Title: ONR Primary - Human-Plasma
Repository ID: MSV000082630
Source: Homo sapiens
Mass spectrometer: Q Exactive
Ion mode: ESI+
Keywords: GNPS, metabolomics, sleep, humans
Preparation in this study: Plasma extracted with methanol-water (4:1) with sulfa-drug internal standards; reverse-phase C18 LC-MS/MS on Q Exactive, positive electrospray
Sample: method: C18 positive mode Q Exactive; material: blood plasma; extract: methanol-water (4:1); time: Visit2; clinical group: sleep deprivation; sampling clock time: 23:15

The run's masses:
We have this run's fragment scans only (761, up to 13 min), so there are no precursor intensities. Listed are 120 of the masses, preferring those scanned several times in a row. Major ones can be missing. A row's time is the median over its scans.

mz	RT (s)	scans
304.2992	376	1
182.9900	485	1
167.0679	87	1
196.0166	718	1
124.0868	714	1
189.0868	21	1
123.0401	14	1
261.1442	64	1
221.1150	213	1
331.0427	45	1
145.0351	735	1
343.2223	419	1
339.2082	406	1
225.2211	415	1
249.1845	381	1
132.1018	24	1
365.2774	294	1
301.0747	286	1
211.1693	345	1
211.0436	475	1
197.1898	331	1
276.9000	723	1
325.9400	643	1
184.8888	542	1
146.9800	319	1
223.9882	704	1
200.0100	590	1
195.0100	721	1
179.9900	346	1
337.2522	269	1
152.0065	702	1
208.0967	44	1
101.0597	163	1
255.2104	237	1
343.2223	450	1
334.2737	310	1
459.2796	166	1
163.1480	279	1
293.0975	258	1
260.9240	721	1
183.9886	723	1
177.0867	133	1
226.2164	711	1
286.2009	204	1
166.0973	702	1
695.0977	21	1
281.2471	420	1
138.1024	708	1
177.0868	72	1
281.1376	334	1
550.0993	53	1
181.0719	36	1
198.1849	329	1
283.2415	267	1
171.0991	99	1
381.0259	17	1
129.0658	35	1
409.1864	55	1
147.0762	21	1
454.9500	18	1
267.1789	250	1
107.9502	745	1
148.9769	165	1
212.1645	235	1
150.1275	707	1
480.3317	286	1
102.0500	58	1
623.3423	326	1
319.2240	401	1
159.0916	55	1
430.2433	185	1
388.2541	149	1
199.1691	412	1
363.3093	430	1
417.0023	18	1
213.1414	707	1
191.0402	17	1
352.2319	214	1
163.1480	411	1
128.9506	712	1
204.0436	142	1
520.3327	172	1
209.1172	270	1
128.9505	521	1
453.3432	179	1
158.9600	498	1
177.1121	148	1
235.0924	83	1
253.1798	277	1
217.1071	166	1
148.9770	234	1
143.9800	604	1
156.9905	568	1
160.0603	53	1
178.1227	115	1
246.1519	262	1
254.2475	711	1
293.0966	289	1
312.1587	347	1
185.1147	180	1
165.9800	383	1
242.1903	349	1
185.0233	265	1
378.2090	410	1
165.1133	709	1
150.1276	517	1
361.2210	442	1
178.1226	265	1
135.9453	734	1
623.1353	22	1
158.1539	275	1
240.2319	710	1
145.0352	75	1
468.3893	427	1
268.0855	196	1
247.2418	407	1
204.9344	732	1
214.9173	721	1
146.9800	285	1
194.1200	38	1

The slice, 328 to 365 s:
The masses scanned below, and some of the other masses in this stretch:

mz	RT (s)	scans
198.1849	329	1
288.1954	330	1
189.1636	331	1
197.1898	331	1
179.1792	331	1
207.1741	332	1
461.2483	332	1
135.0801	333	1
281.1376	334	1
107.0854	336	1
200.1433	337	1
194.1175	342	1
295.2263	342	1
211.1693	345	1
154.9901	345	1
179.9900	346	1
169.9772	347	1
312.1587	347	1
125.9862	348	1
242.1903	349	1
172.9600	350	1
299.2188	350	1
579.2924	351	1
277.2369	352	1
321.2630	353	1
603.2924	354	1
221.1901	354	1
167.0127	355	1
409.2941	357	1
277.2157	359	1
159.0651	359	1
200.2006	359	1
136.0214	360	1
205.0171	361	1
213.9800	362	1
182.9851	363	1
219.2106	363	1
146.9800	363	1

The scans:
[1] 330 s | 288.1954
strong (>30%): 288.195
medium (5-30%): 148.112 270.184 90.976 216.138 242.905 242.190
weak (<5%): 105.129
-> Ion formula C18H26NO2+; adduct and structure open. Estimated probability 0.99.
Peaks:
  148.112 C10H14N+
  216.138 C14H18NO+ (C4H8O lost)
  242.190 C17H24N+ (CH2O2 lost)
  288.195 precursor

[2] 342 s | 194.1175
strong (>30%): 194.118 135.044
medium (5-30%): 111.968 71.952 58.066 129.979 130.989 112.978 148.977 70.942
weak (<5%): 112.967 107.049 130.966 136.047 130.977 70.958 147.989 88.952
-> Tentatively (4-carboxyphenyl)methyl-trimethylazanium, C[N+](C)(C)Cc1ccc(C(=O)O)cc1 (C11H16NO2, [M]+). Estimated probability 0.53.
Structure candidates for C11H16NO2 [M]+, most likely first:
  (4-carboxyphenyl)methyl-trimethylazanium, C[N+](C)(C)Cc1ccc(C(=O)O)cc1, p=53%
  none of these, p=47%
Peaks:
  58.066 C3H8N+
  107.049 C7H7O+ (C4H9NO lost)
  135.044 C8H7O2+ (C3H9N lost)
  194.118 precursor

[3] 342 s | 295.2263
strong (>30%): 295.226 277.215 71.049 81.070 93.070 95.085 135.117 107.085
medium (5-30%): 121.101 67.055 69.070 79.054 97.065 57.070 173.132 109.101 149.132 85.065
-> Ion formula C18H31O3+; adduct and structure open. Estimated probability 1.00.
Peaks:
  57.070 C4H9+
  67.055 C5H7+
  69.070 C5H9+
  71.049 C4H7O+
  79.054 C6H7+
  81.070 C6H9+
  85.065 C5H9O+
  93.070 C7H9+
  95.085 C7H11+
  97.065 C6H9O+
  107.085 C8H11+
  109.101 C8H13+
  121.101 C9H13+
  135.117 C10H15+
  149.132 C11H17+
  295.226 precursor

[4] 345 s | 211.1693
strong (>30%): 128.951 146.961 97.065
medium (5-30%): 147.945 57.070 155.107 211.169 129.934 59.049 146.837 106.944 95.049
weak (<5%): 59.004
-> Ion formula C13H23O2+; adduct and structure open. This scan alone may not settle the call. Much of the strong signal is not assigned to this ion.

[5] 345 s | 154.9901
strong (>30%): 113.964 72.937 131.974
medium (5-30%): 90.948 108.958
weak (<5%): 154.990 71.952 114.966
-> Reads as inorganic or metal-containing ion. Estimated probability 0.80.

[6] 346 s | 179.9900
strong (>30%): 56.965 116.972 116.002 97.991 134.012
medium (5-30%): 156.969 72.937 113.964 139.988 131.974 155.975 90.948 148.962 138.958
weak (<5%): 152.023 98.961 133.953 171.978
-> Reads as inorganic or metal-containing ion. Estimated probability 0.80.

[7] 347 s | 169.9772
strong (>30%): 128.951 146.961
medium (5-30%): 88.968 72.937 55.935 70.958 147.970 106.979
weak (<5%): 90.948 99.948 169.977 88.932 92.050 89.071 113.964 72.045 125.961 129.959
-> Reads as inorganic or metal-containing ion. Estimated probability 0.80.

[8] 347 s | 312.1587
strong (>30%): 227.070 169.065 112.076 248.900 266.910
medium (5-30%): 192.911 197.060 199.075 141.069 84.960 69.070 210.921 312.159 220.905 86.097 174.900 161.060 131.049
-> Tentatively Piperettine, O=C(C=CC=CC=Cc1ccc2c(c1)OCO2)N1CCCCC1 (C19H21NO3, [M+H]+). Estimated probability 0.68. Likely class: Benzodioxoles.
Structure candidates for C19H21NO3 [M+H]+, most likely first:
  Piperettine, O=C(C=CC=CC=Cc1ccc2c(c1)OCO2)N1CCCCC1, p=68%
  none of these, p=32%
Peaks:
  69.070 C5H9+
  86.097 C5H12N+
  112.076 C6H10NO+
  131.049 C9H7O+
  141.069 C11H9+
  161.060 C10H9O2+
  169.065 C12H9O+
  197.060 C13H9O2+
  199.075 C13H11O2+
  227.070 C14H11O3+ (C5H11N lost)
  312.159 precursor

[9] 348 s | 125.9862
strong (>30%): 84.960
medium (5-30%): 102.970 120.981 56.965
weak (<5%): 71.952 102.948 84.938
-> Likely calcium adduct ion: CaC3H4NO2+. Estimated probability 0.65.

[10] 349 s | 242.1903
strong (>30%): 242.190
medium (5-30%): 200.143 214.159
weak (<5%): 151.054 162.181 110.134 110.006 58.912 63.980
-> Tentative composition C17H24N+. Estimated probability 0.85.
Structure candidates for C17H23N [M+H]+, most likely first:
  C=CCC1NC2(CCCCC2)Cc2ccccc21, p=11%
  C=CCCN1CCC2c3ccccc3CCC2C1, p=3%
  none of these, p=86%
Peaks:
  200.143 C14H18N+ (C3H6 lost)
  214.159 C15H20N+ (C2H4 lost)
  242.190 precursor

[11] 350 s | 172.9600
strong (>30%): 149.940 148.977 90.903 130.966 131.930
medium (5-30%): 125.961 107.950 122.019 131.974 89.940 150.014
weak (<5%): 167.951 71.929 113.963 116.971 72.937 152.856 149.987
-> Reads as inorganic or metal-containing ion. Estimated probability 0.80.

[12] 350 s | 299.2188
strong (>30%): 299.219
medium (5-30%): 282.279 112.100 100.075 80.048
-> Ion formula C15H32NaO4+; adduct and structure open. This ion alone may not settle the call.

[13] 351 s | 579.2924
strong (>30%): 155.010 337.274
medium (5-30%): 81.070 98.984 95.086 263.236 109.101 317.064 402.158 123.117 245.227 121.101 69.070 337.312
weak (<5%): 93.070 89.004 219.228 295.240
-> Tentative composition C27H48O11P+. Estimated probability 0.81. Likely class: Glycerophospholipids.
Peaks:
  69.070 C5H9+
  81.070 C6H9+
  93.070 C7H9+
  95.086 C7H11+
  98.984 H4O4P+
  109.101 C8H13+
  121.101 C9H13+
  123.117 C9H15+
  155.010 C3H8O5P+
  263.236 C18H31O+
  295.240 C15H36O3P+
  317.064 C9H18O10P+
  337.274 C21H37O3+

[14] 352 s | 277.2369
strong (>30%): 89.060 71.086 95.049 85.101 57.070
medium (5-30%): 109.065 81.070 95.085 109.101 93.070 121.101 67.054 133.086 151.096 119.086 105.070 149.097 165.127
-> Tentatively 2-[2-(2-nonoxyethoxy)ethoxy]ethanol, CCCCCCCCCOCCOCCOCCO (C15H32O4, [M+H]+). Estimated probability 0.64. Likely class: Organooxygen compounds.
Structure candidates for C15H32O4 [M+H]+, most likely first:
  2-[2-(2-nonoxyethoxy)ethoxy]ethanol, CCCCCCCCCOCCOCCOCCO, p=64%
  none of these, p=36%
Peaks:
  57.070 C4H9+
  67.054 C5H7+
  71.086 C5H11+
  81.070 C6H9+
  85.101 C6H13+
  93.070 C7H9+
  95.049 C6H7O+
  95.085 C7H11+
  105.070 C8H9+
  109.065 C7H9O+
  109.101 C8H13+
  119.086 C9H11+
  121.101 C9H13+
  151.096 C6H15O4+

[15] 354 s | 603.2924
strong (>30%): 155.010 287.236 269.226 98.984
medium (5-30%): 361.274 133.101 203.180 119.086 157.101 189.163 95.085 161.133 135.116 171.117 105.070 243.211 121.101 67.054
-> Tentative composition C29H48O11P+. Estimated probability 0.69.
Peaks:
  67.054 C5H7+
  95.085 C7H11+
  98.984 H4O4P+
  105.070 C8H9+
  119.086 C9H11+
  121.101 C9H13+
  133.101 C10H13+
  135.116 C10H15+
  155.010 C3H8O5P+
  157.101 C12H13+
  161.133 C12H17+
  171.117 C13H15+
  189.163 C14H21+
  203.180 C15H23+
  243.211 C18H27+
  269.226 C20H29+
  287.236 C20H31O+
  361.274 C23H37O3+

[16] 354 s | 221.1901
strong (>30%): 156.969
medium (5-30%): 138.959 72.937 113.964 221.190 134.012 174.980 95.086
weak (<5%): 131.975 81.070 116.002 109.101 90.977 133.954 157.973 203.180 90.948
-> Reads as inorganic or metal-containing ion. Estimated probability 0.80.

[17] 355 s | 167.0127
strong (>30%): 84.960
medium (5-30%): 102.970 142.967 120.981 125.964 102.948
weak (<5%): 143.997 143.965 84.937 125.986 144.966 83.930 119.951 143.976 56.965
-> Reads as inorganic or metal-containing ion. Estimated probability 0.80.

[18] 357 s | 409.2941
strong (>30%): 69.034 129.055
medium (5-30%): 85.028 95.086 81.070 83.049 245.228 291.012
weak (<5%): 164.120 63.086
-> Ion formula C24H41O5+; adduct and structure open. This scan alone may not settle the call. Estimated probability 0.93.
Structure candidates, most likely first:
  CCCCCC=CCC=CCCCCCCCC(=O)OC1COC2C(O)COC12 as [M+H]+, p=34%
  CCCCCCC(O)CC=CCCCCCCCC(=O)OC1COC2C(O)COC12 as [M+H-H2O]+, p=3%
  CCCCCC=CCC=CCCCCCCCC(=O)OCC(O)C1OCC(O)C1O as [M+H-H2O]+, p=3%
  none of these, p=60%
Peaks:
  69.034 C4H5O+
  81.070 C6H9+
  83.049 C5H7O+
  85.028 C4H5O2+
  95.086 C7H11+
  129.055 C6H9O3+

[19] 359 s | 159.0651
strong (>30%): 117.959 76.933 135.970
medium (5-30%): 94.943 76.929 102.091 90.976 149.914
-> Reads as inorganic or metal-containing ion. Estimated probability 0.80.

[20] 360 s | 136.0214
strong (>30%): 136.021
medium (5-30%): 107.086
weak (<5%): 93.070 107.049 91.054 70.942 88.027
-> Reads as inorganic or metal-containing ion. This scan alone may not settle the call. Estimated probability 0.77.

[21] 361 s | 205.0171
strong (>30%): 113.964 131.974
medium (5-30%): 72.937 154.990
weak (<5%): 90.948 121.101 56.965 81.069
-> Reads as inorganic or metal-containing ion. Estimated probability 0.80.

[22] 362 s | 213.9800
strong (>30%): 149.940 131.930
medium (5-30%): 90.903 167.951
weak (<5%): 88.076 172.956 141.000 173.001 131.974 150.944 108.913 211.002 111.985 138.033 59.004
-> Reads as inorganic or metal-containing ion. Estimated probability 0.80.

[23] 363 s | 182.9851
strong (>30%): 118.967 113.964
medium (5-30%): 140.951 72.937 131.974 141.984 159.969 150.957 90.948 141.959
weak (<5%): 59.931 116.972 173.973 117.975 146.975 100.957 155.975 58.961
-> Reads as inorganic or metal-containing ion. Estimated probability 0.80.

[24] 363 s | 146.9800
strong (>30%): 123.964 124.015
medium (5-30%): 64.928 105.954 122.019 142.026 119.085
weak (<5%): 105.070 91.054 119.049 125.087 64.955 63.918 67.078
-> Reads as inorganic or metal-containing ion. This scan alone may not settle the call. Estimated probability 0.78.

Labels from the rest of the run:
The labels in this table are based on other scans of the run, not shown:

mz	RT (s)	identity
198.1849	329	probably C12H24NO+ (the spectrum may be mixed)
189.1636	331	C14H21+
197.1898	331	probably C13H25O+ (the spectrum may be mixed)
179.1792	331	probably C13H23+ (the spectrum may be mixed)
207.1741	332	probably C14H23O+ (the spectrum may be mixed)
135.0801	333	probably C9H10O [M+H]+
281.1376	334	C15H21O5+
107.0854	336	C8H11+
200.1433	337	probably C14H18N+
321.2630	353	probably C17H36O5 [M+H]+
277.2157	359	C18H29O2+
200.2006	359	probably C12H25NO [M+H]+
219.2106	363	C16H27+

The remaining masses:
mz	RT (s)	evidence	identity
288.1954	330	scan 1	C18H26NO2+
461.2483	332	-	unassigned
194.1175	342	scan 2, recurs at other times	tentatively (4-carboxyphenyl)methyl-trimethylazanium, C11H16NO2 [M]+, usually a lab contaminant (perhaps background, or a peak's tail)
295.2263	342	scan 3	C18H31O3+
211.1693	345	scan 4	probably C13H23O2+ (the spectrum may be mixed)
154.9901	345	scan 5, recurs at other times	probably an inorganic or metal-containing ion (perhaps background, or a peak's tail)
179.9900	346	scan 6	probably an inorganic or metal-containing ion
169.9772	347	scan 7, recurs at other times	probably an inorganic or metal-containing ion (perhaps background, or a peak's tail)
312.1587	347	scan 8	tentatively Piperettine, C19H21NO3 [M+H]+
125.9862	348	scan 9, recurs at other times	probably a calcium adduct ion (perhaps background, or a peak's tail)
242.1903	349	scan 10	tentatively C17H24N+
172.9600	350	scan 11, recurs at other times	probably an inorganic or metal-containing ion (perhaps background, or a peak's tail)
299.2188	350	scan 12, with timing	probably [M+Na]+ of the molecule that gives 277.2369 (tentatively 2-[2-(2-nonoxyethoxy)ethoxy]ethanol), usually a lab contaminant
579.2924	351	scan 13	tentatively C27H48O11P+
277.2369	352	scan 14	tentatively 2-[2-(2-nonoxyethoxy)ethoxy]ethanol, C15H32O4 [M+H]+, usually a lab contaminant
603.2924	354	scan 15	tentatively C29H48O11P+
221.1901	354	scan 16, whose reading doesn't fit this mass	unassigned
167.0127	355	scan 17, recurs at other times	probably an inorganic or metal-containing ion (perhaps background, or a peak's tail)
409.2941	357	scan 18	probably C24H41O5+
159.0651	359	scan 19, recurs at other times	probably an inorganic or metal-containing ion (perhaps background, or a peak's tail)
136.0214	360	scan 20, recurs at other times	probably an inorganic or metal-containing ion (perhaps background, or a peak's tail)
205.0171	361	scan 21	probably an inorganic or metal-containing ion
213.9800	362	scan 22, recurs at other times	probably an inorganic or metal-containing ion (perhaps background, or a peak's tail)
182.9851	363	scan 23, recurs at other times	probably an inorganic or metal-containing ion (perhaps background, or a peak's tail)
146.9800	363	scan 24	probably an inorganic or metal-containing ion

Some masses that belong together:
- At 352 s, 2 masses probably come from one molecule, tentatively 2-[2-(2-nonoxyethoxy)ethoxy]ethanol (C15H32O4), usually a lab contaminant: 277.2369 [M+H]+ and 299.2188 [M+Na]+.